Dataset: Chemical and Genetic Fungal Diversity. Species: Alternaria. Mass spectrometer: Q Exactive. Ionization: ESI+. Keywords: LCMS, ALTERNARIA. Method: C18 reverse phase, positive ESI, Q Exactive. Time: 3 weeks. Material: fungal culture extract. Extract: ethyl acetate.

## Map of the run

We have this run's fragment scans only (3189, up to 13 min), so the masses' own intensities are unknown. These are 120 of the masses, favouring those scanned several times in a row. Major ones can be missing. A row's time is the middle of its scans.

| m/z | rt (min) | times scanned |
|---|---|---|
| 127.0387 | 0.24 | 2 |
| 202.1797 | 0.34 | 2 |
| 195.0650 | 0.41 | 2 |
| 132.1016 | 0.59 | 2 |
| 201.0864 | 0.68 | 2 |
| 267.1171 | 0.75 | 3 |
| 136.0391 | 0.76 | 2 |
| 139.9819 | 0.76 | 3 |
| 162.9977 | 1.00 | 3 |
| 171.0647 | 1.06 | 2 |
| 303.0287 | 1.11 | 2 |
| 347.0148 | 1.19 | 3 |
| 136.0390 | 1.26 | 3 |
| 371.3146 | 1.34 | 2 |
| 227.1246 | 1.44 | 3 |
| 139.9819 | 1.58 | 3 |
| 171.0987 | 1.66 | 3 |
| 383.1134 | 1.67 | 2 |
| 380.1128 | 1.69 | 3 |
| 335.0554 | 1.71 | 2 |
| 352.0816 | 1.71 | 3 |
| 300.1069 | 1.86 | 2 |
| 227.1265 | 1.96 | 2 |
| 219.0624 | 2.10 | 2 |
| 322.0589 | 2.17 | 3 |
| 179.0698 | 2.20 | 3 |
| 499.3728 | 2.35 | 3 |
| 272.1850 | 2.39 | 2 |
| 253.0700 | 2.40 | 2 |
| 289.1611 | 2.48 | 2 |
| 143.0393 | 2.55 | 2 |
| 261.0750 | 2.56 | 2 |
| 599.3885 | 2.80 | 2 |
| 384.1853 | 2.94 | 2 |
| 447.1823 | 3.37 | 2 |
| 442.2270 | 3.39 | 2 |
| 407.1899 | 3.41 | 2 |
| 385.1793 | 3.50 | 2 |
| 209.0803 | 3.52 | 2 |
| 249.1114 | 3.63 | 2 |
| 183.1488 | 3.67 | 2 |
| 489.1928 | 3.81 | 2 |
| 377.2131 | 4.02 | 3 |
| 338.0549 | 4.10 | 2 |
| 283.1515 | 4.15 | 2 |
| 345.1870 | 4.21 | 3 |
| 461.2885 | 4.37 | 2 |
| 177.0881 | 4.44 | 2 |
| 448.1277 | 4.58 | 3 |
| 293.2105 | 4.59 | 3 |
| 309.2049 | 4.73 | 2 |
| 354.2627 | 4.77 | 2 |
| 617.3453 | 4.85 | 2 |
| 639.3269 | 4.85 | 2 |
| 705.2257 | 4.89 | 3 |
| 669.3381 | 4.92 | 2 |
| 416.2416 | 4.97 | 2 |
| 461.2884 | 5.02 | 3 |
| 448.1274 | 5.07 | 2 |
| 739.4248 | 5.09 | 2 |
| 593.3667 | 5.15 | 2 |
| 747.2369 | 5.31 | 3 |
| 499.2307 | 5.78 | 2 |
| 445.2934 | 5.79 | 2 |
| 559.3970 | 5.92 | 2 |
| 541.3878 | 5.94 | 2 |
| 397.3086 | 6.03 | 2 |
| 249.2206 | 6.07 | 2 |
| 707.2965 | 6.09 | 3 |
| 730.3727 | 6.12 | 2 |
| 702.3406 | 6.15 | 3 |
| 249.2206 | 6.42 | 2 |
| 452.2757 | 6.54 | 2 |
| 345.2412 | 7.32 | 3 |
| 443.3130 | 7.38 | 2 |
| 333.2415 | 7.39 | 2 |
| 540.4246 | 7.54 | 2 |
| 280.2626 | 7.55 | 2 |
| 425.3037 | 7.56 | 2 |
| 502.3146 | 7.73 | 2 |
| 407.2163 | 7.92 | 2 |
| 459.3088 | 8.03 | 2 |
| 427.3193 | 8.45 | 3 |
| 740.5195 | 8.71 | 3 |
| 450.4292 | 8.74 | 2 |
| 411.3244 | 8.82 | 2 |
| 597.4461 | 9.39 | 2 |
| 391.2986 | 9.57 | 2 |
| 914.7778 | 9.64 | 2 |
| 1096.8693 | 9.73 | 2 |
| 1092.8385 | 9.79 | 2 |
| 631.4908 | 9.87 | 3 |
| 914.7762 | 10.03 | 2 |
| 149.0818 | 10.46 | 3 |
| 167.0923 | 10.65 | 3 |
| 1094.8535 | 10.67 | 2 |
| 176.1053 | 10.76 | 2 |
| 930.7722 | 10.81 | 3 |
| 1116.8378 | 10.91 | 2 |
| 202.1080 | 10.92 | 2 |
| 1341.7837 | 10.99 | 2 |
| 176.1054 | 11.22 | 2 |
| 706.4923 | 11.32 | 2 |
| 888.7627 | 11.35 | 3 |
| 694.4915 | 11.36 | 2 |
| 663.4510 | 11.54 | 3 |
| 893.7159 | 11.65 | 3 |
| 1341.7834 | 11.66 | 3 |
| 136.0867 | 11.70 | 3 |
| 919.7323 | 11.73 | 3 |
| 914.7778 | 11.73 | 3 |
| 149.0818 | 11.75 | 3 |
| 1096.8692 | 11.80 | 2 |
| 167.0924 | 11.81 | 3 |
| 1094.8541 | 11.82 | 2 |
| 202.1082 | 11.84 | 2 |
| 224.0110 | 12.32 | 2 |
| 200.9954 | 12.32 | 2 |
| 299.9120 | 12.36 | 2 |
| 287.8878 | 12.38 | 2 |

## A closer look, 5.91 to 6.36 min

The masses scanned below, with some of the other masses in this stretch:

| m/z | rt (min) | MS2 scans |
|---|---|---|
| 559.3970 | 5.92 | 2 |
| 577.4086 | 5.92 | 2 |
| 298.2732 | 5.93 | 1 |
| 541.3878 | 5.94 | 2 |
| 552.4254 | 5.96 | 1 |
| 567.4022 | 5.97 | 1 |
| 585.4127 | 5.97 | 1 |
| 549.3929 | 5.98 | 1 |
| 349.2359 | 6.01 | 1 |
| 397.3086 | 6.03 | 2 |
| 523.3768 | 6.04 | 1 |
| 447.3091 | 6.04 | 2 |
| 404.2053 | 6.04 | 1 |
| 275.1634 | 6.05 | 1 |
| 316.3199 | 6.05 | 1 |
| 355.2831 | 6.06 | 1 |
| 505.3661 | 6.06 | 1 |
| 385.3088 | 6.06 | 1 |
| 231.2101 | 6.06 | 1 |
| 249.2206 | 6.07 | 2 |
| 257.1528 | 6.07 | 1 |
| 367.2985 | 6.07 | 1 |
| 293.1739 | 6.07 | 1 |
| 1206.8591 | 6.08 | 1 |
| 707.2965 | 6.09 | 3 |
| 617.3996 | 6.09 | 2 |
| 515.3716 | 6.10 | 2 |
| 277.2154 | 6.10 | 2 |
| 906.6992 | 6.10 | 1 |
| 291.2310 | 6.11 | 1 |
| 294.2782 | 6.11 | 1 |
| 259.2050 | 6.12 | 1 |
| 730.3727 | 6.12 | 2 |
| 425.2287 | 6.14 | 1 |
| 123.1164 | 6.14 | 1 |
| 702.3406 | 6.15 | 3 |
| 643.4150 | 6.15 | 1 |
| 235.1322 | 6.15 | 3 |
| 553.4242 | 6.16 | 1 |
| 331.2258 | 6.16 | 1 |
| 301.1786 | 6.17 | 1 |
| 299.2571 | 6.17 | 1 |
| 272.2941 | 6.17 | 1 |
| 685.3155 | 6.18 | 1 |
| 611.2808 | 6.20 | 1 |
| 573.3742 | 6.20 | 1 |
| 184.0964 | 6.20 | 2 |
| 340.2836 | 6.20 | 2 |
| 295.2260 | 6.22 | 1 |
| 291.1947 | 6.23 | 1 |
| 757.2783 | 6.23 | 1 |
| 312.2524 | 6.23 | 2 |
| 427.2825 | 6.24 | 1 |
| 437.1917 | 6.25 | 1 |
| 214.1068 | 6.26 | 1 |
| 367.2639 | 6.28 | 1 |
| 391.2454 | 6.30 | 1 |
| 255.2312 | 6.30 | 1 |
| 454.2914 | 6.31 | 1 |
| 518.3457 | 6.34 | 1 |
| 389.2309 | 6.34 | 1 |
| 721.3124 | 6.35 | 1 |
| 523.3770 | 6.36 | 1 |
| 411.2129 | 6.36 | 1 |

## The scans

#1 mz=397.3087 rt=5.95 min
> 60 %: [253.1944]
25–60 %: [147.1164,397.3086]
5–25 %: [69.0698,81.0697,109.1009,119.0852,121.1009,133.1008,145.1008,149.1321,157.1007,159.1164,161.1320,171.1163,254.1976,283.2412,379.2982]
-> The ion is C27H41O2+.
Fragment ions:
- 69.0698: C5H9+
- 81.0697: C6H9+
- 109.1009: C8H13+
- 119.0852: C9H11+
- 121.1009: C9H13+
- 133.1008: C10H13+
- 145.1008: C11H13+
- 147.1164: C11H15+
- 149.1321: C11H17+
- 157.1007: C12H13+
- 159.1164: C12H15+
- 161.1320: C12H17+
- 171.1163: C13H15+
- 253.1944: C19H25+
- 283.2412: C21H31+
- 379.2982: C27H39O+
- 397.3086: precursor

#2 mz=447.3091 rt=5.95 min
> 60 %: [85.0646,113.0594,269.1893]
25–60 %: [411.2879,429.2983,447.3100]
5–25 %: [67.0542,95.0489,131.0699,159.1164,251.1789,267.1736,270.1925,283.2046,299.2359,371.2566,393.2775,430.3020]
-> The ion is C27H43O5+. Likely class: Steroids and steroid derivatives.
Fragment ions:
- 67.0542: C5H7+
- 85.0646: C5H9O+
- 95.0489: C6H7O+
- 113.0594: C6H9O2+
- 131.0699: C6H11O3+
- 159.1164: C12H15+
- 269.1893: C19H25O+
- 283.2046: C20H27O+
- 299.2359: C21H31O+
- 371.2566: C24H35O3+
- 393.2775: C27H37O2+
- 411.2879: C27H39O3+
- 429.2983: C27H41O4+
- 447.3100: precursor

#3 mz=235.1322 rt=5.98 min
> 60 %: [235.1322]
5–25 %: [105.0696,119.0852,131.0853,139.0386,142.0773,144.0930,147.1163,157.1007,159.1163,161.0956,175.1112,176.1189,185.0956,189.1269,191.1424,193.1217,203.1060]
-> The ion is C14H19O3+.
Fragment ions:
- 105.0696: C8H9+
- 119.0852: C9H11+
- 131.0853: C10H11+
- 139.0386: C7H7O3+
- 142.0773: C11H10+•
- 144.0930: C11H12+•
- 147.1163: C11H15+
- 157.1007: C12H13+
- 159.1163: C12H15+
- 161.0956: C11H13O+
- 175.1112: C12H15O+
- 176.1189: C12H16O+•
- 185.0956: C13H13O+
- 189.1269: C13H17O+
- 191.1424: C13H19O+
- 193.1217: C12H17O2+
- 203.1060: C13H15O2+
- 235.1322: precursor

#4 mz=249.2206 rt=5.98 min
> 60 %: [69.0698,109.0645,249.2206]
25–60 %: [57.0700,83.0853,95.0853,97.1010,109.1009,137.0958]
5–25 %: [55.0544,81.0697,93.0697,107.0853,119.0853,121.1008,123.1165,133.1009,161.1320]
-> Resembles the [M+H-H2O]+ spectrum of FA 16:1 (m/z 237.2213); the precursor differs by +C. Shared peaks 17, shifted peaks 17. Ion formula C17H29O+. The formula is firmer than the structure.
Fragment ions:
- 55.0544: C4H7+
- 57.0700: C4H9+
- 69.0698: C5H9+
- 81.0697: C6H9+
- 83.0853: C6H11+
- 93.0697: C7H9+
- 95.0853: C7H11+
- 97.1010: C7H13+
- 107.0853: C8H11+
- 109.0645: C7H9O+
- 109.1009: C8H13+
- 119.0853: C9H11+
- 121.1008: C9H13+
- 123.1165: C9H15+
- 133.1009: C10H13+
- 137.0958: C9H13O+
- 161.1320: C12H17+
- 249.2206: precursor

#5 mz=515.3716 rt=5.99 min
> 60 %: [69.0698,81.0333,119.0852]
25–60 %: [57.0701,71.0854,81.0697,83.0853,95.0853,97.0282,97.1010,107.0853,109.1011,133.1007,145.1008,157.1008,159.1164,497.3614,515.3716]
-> Best ion formula, uncertain: C32H51O5+.
Fragment ions:
- 57.0701: C4H9+
- 69.0698: C5H9+
- 71.0854: C5H11+
- 81.0333: C5H5O+
- 81.0697: C6H9+
- 83.0853: C6H11+
- 95.0853: C7H11+
- 97.0282: C5H5O2+
- 97.1010: C7H13+
- 107.0853: C8H11+
- 109.1011: C8H13+
- 119.0852: C9H11+
- 133.1007: C10H13+
- 145.1008: C11H13+
- 157.1008: C12H13+
- 159.1164: C12H15+
- 497.3614: C32H49O4+
- 515.3716: precursor

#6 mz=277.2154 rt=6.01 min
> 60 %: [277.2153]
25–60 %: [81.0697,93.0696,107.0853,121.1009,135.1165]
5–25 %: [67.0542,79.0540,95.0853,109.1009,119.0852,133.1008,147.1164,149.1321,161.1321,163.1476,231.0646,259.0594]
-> The ion is C18H29O2+.
Fragment ions:
- 67.0542: C5H7+
- 79.0540: C6H7+
- 81.0697: C6H9+
- 93.0696: C7H9+
- 95.0853: C7H11+
- 107.0853: C8H11+
- 109.1009: C8H13+
- 119.0852: C9H11+
- 121.1009: C9H13+
- 133.1008: C10H13+
- 135.1165: C10H15+
- 147.1164: C11H15+
- 149.1321: C11H17+
- 161.1321: C12H17+
- 163.1476: C12H19+
- 277.2153: precursor

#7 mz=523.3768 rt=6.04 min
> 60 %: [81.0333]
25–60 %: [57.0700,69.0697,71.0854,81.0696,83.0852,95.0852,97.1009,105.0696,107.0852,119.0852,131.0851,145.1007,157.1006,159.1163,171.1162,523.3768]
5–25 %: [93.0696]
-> The ion is C34H51O4+.
Fragment ions:
- 57.0700: C4H9+
- 69.0697: C5H9+
- 71.0854: C5H11+
- 81.0333: C5H5O+
- 81.0696: C6H9+
- 83.0852: C6H11+
- 93.0696: C7H9+
- 95.0852: C7H11+
- 97.1009: C7H13+
- 105.0696: C8H9+
- 107.0852: C8H11+
- 119.0852: C9H11+
- 131.0851: C10H11+
- 145.1007: C11H13+
- 157.1006: C12H13+
- 159.1163: C12H15+
- 171.1162: C13H15+
- 523.3768: precursor

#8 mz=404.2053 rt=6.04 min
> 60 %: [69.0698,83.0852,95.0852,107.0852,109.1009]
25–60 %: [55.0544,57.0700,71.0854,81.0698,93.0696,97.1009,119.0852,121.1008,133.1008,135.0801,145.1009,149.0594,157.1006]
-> Ion C22H30NO6+, likely [M+NH4]+ of C22H26O6; structure open.
Ranked candidates for C22H26O6 [M+NH4]+:
- eudesmin, COc1ccc(C2OCC3C(c4ccc(OC)c(OC)c4)OCC23)cc1OC: 0.14
- none of these: 0.86
Fragment ions:
- 55.0544: C4H7+
- 57.0700: C4H9+
- 69.0698: C5H9+
- 71.0854: C5H11+
- 81.0698: C6H9+
- 83.0852: C6H11+
- 93.0696: C7H9+
- 95.0852: C7H11+
- 97.1009: C7H13+
- 107.0852: C8H11+
- 109.1009: C8H13+
- 119.0852: C9H11+
- 121.1008: C9H13+
- 133.1008: C10H13+
- 135.0801: C9H11O+
- 145.1009: C11H13+
- 149.0594: C9H9O2+
- 157.1006: C12H13+

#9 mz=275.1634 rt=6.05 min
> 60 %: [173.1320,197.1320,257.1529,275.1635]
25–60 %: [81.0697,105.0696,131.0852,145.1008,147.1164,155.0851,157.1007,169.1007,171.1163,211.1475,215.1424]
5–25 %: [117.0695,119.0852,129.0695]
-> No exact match. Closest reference: a known compound, COC(=O)C1(C)CCCC2(C)C3CCC4CC3(CCC12)CC4C(=O)O ([M+H-H2O]+ 331.2268), shifted by -56.0626 (-C4H8). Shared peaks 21, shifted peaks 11. Ion formula C17H23O3+. The scaffold is a hypothesis.
Fragment ions:
- 81.0697: C6H9+
- 105.0696: C8H9+
- 117.0695: C9H9+
- 119.0852: C9H11+
- 129.0695: C10H9+
- 131.0852: C10H11+
- 145.1008: C11H13+
- 147.1164: C11H15+
- 155.0851: C12H11+
- 157.1007: C12H13+
- 169.1007: C13H13+
- 171.1163: C13H15+
- 173.1320: C13H17+
- 197.1320: C15H17+
- 211.1475: C16H19+
- 215.1424: C15H19O+
- 257.1529: C17H21O2+
- 275.1635: precursor

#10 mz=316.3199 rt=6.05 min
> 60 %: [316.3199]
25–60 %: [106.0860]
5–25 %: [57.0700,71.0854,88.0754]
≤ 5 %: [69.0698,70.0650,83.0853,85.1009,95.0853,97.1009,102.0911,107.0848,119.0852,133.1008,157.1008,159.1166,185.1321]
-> The ion is C19H42NO2+.
Fragment ions:
- 57.0700: C4H9+
- 69.0698: C5H9+
- 71.0854: C5H11+
- 83.0853: C6H11+
- 85.1009: C6H13+
- 107.0848: C8H11+
- 316.3199: precursor

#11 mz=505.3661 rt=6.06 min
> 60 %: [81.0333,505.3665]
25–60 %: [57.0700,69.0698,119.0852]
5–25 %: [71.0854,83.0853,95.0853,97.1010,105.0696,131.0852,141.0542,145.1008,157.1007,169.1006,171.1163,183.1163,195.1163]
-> Best ion formula, uncertain: C34H49O3+.
Fragment ions:
- 57.0700: C4H9+
- 69.0698: C5H9+
- 71.0854: C5H11+
- 81.0333: C5H5O+
- 83.0853: C6H11+
- 95.0853: C7H11+
- 97.1010: C7H13+
- 105.0696: C8H9+
- 119.0852: C9H11+
- 131.0852: C10H11+
- 141.0542: C7H9O3+
- 145.1008: C11H13+
- 157.1007: C12H13+
- 169.1006: C13H13+
- 171.1163: C13H15+
- 183.1163: C14H15+
- 195.1163: C15H15+
- 505.3665: precursor

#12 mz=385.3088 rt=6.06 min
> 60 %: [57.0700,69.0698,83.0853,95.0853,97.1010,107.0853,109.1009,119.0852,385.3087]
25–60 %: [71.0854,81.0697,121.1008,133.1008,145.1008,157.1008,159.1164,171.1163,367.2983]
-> The ion is C26H41O2+.
Fragment ions:
- 57.0700: C4H9+
- 69.0698: C5H9+
- 71.0854: C5H11+
- 81.0697: C6H9+
- 83.0853: C6H11+
- 95.0853: C7H11+
- 97.1010: C7H13+
- 107.0853: C8H11+
- 109.1009: C8H13+
- 119.0852: C9H11+
- 121.1008: C9H13+
- 133.1008: C10H13+
- 145.1008: C11H13+
- 157.1008: C12H13+
- 159.1164: C12H15+
- 171.1163: C13H15+
- 367.2983: C26H39O+
- 385.3087: precursor

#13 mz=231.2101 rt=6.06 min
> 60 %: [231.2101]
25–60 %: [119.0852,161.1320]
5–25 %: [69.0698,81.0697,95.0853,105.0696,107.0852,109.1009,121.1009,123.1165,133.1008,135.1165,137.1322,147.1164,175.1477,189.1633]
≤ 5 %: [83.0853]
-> The ion is C17H27+.
Fragment ions:
- 69.0698: C5H9+
- 81.0697: C6H9+
- 83.0853: C6H11+
- 95.0853: C7H11+
- 105.0696: C8H9+
- 107.0852: C8H11+
- 109.1009: C8H13+
- 119.0852: C9H11+
- 121.1009: C9H13+
- 123.1165: C9H15+
- 133.1008: C10H13+
- 135.1165: C10H15+
- 137.1322: C10H17+
- 147.1164: C11H15+
- 161.1320: C12H17+
- 175.1477: C13H19+
- 189.1633: C14H21+
- 231.2101: precursor

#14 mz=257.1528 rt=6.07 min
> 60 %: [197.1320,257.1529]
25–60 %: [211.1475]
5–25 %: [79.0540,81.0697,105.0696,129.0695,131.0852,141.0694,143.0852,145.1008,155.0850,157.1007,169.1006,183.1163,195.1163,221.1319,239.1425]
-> The ion is C17H21O2+.
Fragment ions:
- 79.0540: C6H7+
- 81.0697: C6H9+
- 105.0696: C8H9+
- 129.0695: C10H9+
- 131.0852: C10H11+
- 141.0694: C11H9+
- 143.0852: C11H11+
- 145.1008: C11H13+
- 155.0850: C12H11+
- 157.1007: C12H13+
- 169.1006: C13H13+
- 183.1163: C14H15+
- 195.1163: C15H15+
- 197.1320: C15H17+
- 211.1475: C16H19+
- 221.1319: C17H17+
- 239.1425: C17H19O+
- 257.1529: precursor

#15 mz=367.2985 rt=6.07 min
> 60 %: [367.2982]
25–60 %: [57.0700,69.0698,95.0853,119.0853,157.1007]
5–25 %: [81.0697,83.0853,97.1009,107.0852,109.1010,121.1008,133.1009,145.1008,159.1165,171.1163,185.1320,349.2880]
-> Best ion formula, uncertain: C26H39O+.
Fragment ions:
- 57.0700: C4H9+
- 69.0698: C5H9+
- 81.0697: C6H9+
- 83.0853: C6H11+
- 95.0853: C7H11+
- 97.1009: C7H13+
- 107.0852: C8H11+
- 109.1010: C8H13+
- 119.0853: C9H11+
- 121.1008: C9H13+
- 133.1009: C10H13+
- 145.1008: C11H13+
- 157.1007: C12H13+
- 159.1165: C12H15+
- 171.1163: C13H15+
- 185.1320: C14H17+
- 349.2880: C26H37+
- 367.2982: precursor

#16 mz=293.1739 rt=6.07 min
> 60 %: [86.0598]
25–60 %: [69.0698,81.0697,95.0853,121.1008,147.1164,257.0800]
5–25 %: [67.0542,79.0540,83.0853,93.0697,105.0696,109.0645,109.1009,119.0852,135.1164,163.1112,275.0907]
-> The ion is C17H25O4+. This ion alone may not settle the call.
Fragment ions:
- 67.0542: C5H7+
- 69.0698: C5H9+
- 79.0540: C6H7+
- 81.0697: C6H9+
- 83.0853: C6H11+
- 93.0697: C7H9+
- 95.0853: C7H11+
- 105.0696: C8H9+
- 109.0645: C7H9O+
- 109.1009: C8H13+
- 119.0852: C9H11+
- 121.1008: C9H13+
- 135.1164: C10H15+
- 147.1164: C11H15+
- 163.1112: C11H15O+

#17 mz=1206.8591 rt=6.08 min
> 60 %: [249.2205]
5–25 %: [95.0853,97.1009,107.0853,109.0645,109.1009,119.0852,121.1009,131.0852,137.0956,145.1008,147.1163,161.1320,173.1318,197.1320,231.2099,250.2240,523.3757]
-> Low-mass fragments fit 173.1318 C13H17+, 161.1320 C12H17+, 147.1163 C11H15+, 145.1008 C11H13+, 137.0956 C9H13O+, 131.0852 C10H11+, 121.1009 C9H13+, 119.0852 C9H11+, 109.1009 C8H13+, 109.0645 C7H9O+, 107.0853 C8H11+, 97.1009 C7H13+, 95.0853 C7H11+. Formula: undetermined. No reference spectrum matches.

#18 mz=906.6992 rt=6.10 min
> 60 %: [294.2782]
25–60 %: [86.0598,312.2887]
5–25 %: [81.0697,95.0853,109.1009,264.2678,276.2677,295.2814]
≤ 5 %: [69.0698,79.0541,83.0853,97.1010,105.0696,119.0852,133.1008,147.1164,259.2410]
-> Low-mass fragments fit 109.1009 C8H13+, 95.0853 C7H11+, 86.0598 C4H8NO+, 81.0697 C6H9+. Formula: undetermined. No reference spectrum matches.

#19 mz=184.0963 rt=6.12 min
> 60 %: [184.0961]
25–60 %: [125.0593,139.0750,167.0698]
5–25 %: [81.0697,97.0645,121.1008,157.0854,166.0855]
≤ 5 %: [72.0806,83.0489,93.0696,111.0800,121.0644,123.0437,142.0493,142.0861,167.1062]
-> Ion C9H14NO3+, likely [M+H]+ of C9H13NO3; structure open.
Ranked candidates for C9H13NO3 [M+H]+:
- 3-Aipta, CC(=O)C1=C(O)C(C(C)C)NC1=O: 0.10
- none of these: 0.90
Fragment ions:
- 72.0806: C4H10N+
- 81.0697: C6H9+
- 83.0489: C5H7O+
- 93.0696: C7H9+
- 97.0645: C6H9O+
- 111.0800: C7H11O+
- 121.0644: C8H9O+
- 123.0437: C7H7O2+
- 125.0593: C7H9O2+
- 139.0750: C8H11O2+
- 142.0493: C6H8NO3+
- 142.0861: C7H12NO2+
- 157.0854: C8H13O3+
- 166.0855: C9H12NO2+
- 167.0698: C9H11O3+
- 184.0961: precursor

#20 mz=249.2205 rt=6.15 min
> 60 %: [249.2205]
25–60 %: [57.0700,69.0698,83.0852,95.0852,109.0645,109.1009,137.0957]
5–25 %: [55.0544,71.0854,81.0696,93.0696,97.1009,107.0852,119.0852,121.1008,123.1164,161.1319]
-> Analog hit: FA 16:1 | [M+H-H2O]+ | delta +12.0000 | +C. 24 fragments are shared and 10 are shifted. Ion formula C17H29O+. The link is tentative.
Fragment ions:
- 55.0544: C4H7+
- 57.0700: C4H9+
- 69.0698: C5H9+
- 71.0854: C5H11+
- 81.0696: C6H9+
- 83.0852: C6H11+
- 93.0696: C7H9+
- 95.0852: C7H11+
- 97.1009: C7H13+
- 107.0852: C8H11+
- 109.0645: C7H9O+
- 109.1009: C8H13+
- 119.0852: C9H11+
- 121.1008: C9H13+
- 123.1164: C9H15+
- 137.0957: C9H13O+
- 161.1319: C12H17+
- 249.2205: precursor

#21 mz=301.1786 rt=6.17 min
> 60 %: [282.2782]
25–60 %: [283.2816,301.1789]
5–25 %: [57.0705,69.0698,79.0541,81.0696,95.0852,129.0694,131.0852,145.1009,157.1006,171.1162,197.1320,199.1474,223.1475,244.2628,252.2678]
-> Best ion formula, uncertain: C19H25O3+.
Fragment ions:
- 57.0705: C4H9+
- 69.0698: C5H9+
- 79.0541: C6H7+
- 81.0696: C6H9+
- 95.0852: C7H11+
- 129.0694: C10H9+
- 131.0852: C10H11+
- 145.1009: C11H13+
- 157.1006: C12H13+
- 171.1162: C13H15+
- 197.1320: C15H17+
- 199.1474: C15H19+
- 223.1475: C17H19+
- 301.1789: precursor

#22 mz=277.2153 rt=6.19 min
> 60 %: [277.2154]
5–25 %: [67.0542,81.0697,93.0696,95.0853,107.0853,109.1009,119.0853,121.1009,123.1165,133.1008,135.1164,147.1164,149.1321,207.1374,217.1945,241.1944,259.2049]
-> The ion is C18H29O2+.
Fragment ions:
- 67.0542: C5H7+
- 81.0697: C6H9+
- 93.0696: C7H9+
- 95.0853: C7H11+
- 107.0853: C8H11+
- 109.1009: C8H13+
- 119.0853: C9H11+
- 121.1009: C9H13+
- 123.1165: C9H15+
- 133.1008: C10H13+
- 135.1164: C10H15+
- 147.1164: C11H15+
- 149.1321: C11H17+
- 207.1374: C13H19O2+
- 217.1945: C16H25+
- 241.1944: C18H25+
- 259.2049: C18H27O+
- 277.2154: precursor

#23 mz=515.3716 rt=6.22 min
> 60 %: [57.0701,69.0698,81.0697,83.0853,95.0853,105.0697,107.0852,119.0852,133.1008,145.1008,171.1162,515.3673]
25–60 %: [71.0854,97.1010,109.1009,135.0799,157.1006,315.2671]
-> Level 3: related to the [M+H-H2O]+ ion of Alisol F 24-acetate, CC(=O)OC(C1CC(C)C2=C3CC(O)C4C5(C)CCC(=O)C(C)(C)C5CCC4(C)C3(C)CC2O1)C(C)(C)O, with +H2 (+2.0157 Da). (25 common, 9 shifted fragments) Ion formula C32H51O5+. The link is tentative.
Fragment ions:
- 57.0701: C4H9+
- 69.0698: C5H9+
- 71.0854: C5H11+
- 81.0697: C6H9+
- 83.0853: C6H11+
- 95.0853: C7H11+
- 97.1010: C7H13+
- 105.0697: C8H9+
- 107.0852: C8H11+
- 109.1009: C8H13+
- 119.0852: C9H11+
- 133.1008: C10H13+
- 145.1008: C11H13+
- 157.1006: C12H13+
- 171.1162: C13H15+
- 515.3673: precursor

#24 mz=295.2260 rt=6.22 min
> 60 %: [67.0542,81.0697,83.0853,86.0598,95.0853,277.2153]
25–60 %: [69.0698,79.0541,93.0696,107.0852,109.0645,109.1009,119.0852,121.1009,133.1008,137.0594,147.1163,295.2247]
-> The ion is C18H31O3+.
Fragment ions:
- 67.0542: C5H7+
- 69.0698: C5H9+
- 79.0541: C6H7+
- 81.0697: C6H9+
- 83.0853: C6H11+
- 93.0696: C7H9+
- 95.0853: C7H11+
- 107.0852: C8H11+
- 109.0645: C7H9O+
- 109.1009: C8H13+
- 119.0852: C9H11+
- 121.1009: C9H13+
- 133.1008: C10H13+
- 137.0594: C8H9O2+
- 147.1163: C11H15+
- 277.2153: C18H29O2+
- 295.2247: precursor

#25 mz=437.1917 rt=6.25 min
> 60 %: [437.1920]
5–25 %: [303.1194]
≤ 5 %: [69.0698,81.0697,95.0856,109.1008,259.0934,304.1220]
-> Ion C24H30NaO6+, likely [M+Na]+ of C24H30O6; structure open.
Ranked candidates for C24H30O6 [M+Na]+:
- Dimethyldibenzylidene sorbitol, Cc1ccc(C2OC3COC(c4ccc(C)c(C)c4)OC3C(C(O)CO)O2)cc1C: 0.23
- CCc1ccc(C2OC3COC(c4ccc(CC)cc4)OC3C(C(O)CO)O2)cc1: 0.05
- Cc1ccc(C2OC3COC(c4ccc(C)cc4C)OC3C(C(O)CO)O2)c(C)c1: 0.05
- Cc1ccc(C2OCC(C3OC(c4ccc(C)c(C)c4)OC3C(O)CO)O2)cc1C: 0.04
- none of these: 0.63
Fragment ions:
- 69.0698: C5H9+
- 81.0697: C6H9+
- 95.0856: C7H11+
- 109.1008: C8H13+
- 259.0934: C13H16NaO4+
- 303.1194: C15H20NaO5+
- 437.1920: precursor

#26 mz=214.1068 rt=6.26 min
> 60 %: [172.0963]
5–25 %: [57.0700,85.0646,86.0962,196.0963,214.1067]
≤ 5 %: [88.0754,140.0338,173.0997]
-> The ion is C10H16NO4+.
Fragment ions:
- 57.0700: C4H9+
- 85.0646: C5H9O+
- 86.0962: C5H12N+
- 172.0963: C8H14NO3+
- 196.0963: C10H14NO3+
- 214.1067: precursor

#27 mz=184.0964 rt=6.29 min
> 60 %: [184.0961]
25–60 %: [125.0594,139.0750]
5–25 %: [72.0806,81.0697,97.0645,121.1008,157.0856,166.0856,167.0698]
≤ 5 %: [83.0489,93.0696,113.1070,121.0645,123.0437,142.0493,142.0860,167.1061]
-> Ion C9H14NO3+, likely [M+H]+ of C9H13NO3; structure open.
Fragment ions:
- 72.0806: C4H10N+
- 81.0697: C6H9+
- 83.0489: C5H7O+
- 93.0696: C7H9+
- 97.0645: C6H9O+
- 121.0645: C8H9O+
- 123.0437: C7H7O2+
- 125.0594: C7H9O2+
- 139.0750: C8H11O2+
- 142.0493: C6H8NO3+
- 142.0860: C7H12NO2+
- 157.0856: C8H13O3+
- 166.0856: C9H12NO2+
- 167.0698: C9H11O3+
- 184.0961: precursor

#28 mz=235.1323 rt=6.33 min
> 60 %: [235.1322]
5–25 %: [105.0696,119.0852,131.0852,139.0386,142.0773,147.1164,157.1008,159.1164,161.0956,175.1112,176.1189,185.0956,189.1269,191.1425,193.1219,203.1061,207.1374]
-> The ion is C14H19O3+.
Fragment ions:
- 105.0696: C8H9+
- 119.0852: C9H11+
- 131.0852: C10H11+
- 139.0386: C7H7O3+
- 142.0773: C11H10+•
- 147.1164: C11H15+
- 157.1008: C12H13+
- 159.1164: C12H15+
- 161.0956: C11H13O+
- 175.1112: C12H15O+
- 176.1189: C12H16O+•
- 185.0956: C13H13O+
- 189.1269: C13H17O+
- 191.1425: C13H19O+
- 193.1219: C12H17O2+
- 203.1061: C13H15O2+
- 207.1374: C13H19O2+
- 235.1322: precursor

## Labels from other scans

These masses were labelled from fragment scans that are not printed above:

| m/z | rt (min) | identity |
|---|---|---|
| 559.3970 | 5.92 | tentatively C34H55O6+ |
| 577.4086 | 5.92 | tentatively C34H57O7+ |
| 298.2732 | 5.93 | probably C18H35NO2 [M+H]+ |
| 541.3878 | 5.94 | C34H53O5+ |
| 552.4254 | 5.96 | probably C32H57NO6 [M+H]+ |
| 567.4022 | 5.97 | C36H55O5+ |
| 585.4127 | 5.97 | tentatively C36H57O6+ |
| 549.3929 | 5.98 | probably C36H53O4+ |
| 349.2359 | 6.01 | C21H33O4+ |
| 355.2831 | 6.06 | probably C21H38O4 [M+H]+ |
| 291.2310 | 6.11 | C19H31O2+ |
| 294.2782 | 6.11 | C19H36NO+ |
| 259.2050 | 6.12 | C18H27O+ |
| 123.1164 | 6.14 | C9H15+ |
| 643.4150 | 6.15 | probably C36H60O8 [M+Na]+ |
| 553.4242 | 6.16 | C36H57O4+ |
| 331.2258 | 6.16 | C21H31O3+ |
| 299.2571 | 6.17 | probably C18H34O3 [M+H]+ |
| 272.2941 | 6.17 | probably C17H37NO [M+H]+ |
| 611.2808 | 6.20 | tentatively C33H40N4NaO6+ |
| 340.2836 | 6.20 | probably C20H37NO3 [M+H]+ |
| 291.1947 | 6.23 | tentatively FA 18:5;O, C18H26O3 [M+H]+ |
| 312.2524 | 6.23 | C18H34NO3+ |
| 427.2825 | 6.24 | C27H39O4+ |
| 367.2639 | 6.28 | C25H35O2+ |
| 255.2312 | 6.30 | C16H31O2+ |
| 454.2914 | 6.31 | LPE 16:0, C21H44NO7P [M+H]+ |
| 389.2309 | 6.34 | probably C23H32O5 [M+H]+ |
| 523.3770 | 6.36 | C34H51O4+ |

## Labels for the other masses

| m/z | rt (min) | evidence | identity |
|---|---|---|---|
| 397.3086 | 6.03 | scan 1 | C27H41O2+ |
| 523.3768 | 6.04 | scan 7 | C34H51O4+ |
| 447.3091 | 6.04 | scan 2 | C27H43O5+ |
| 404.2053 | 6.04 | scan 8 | probably C22H26O6 [M+NH4]+ |
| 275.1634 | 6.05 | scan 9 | C17H23O3+ |
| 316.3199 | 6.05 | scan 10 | C19H42NO2+ |
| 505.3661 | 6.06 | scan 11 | tentatively C34H49O3+ |
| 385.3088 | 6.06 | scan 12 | C26H41O2+ |
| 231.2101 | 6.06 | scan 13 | C17H27+ |
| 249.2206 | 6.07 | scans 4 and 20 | C17H29O+ |
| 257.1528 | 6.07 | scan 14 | C17H21O2+ |
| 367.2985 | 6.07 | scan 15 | tentatively C26H39O+ |
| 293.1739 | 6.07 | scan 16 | probably C17H25O4+ |
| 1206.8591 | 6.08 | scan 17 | no label |
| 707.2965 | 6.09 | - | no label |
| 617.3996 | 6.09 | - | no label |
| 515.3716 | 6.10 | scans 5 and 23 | tentatively C32H51O5+ |
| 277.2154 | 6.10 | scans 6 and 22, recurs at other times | C18H29O2+ (perhaps background, or a peak's tail) |
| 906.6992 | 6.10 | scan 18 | no label |
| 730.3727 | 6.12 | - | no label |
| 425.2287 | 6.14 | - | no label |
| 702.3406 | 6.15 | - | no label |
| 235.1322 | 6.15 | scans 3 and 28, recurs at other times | C14H19O3+ (perhaps background, or a peak's tail) |
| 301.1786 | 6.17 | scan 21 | tentatively C19H25O3+ |
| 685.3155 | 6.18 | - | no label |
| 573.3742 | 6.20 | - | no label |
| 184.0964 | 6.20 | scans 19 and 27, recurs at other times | probably C9H13NO3 [M+H]+ (perhaps background, or a peak's tail) |
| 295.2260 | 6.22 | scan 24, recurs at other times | C18H31O3+ (perhaps background, or a peak's tail) |
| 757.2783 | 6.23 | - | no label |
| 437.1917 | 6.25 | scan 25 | probably C24H30O6 [M+Na]+ |
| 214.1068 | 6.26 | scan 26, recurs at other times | C10H16NO4+ (perhaps background, or a peak's tail) |
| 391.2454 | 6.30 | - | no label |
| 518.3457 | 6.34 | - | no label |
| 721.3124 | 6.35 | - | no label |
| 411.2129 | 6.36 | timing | probably [M+Na]+ of the molecule that gives 389.2309 (C23H32O5) |

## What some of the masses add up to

- At 6.34 min, 2 masses probably come from one molecule, C23H32O5: 389.2309 [M+H]+ and 411.2129 [M+Na]+.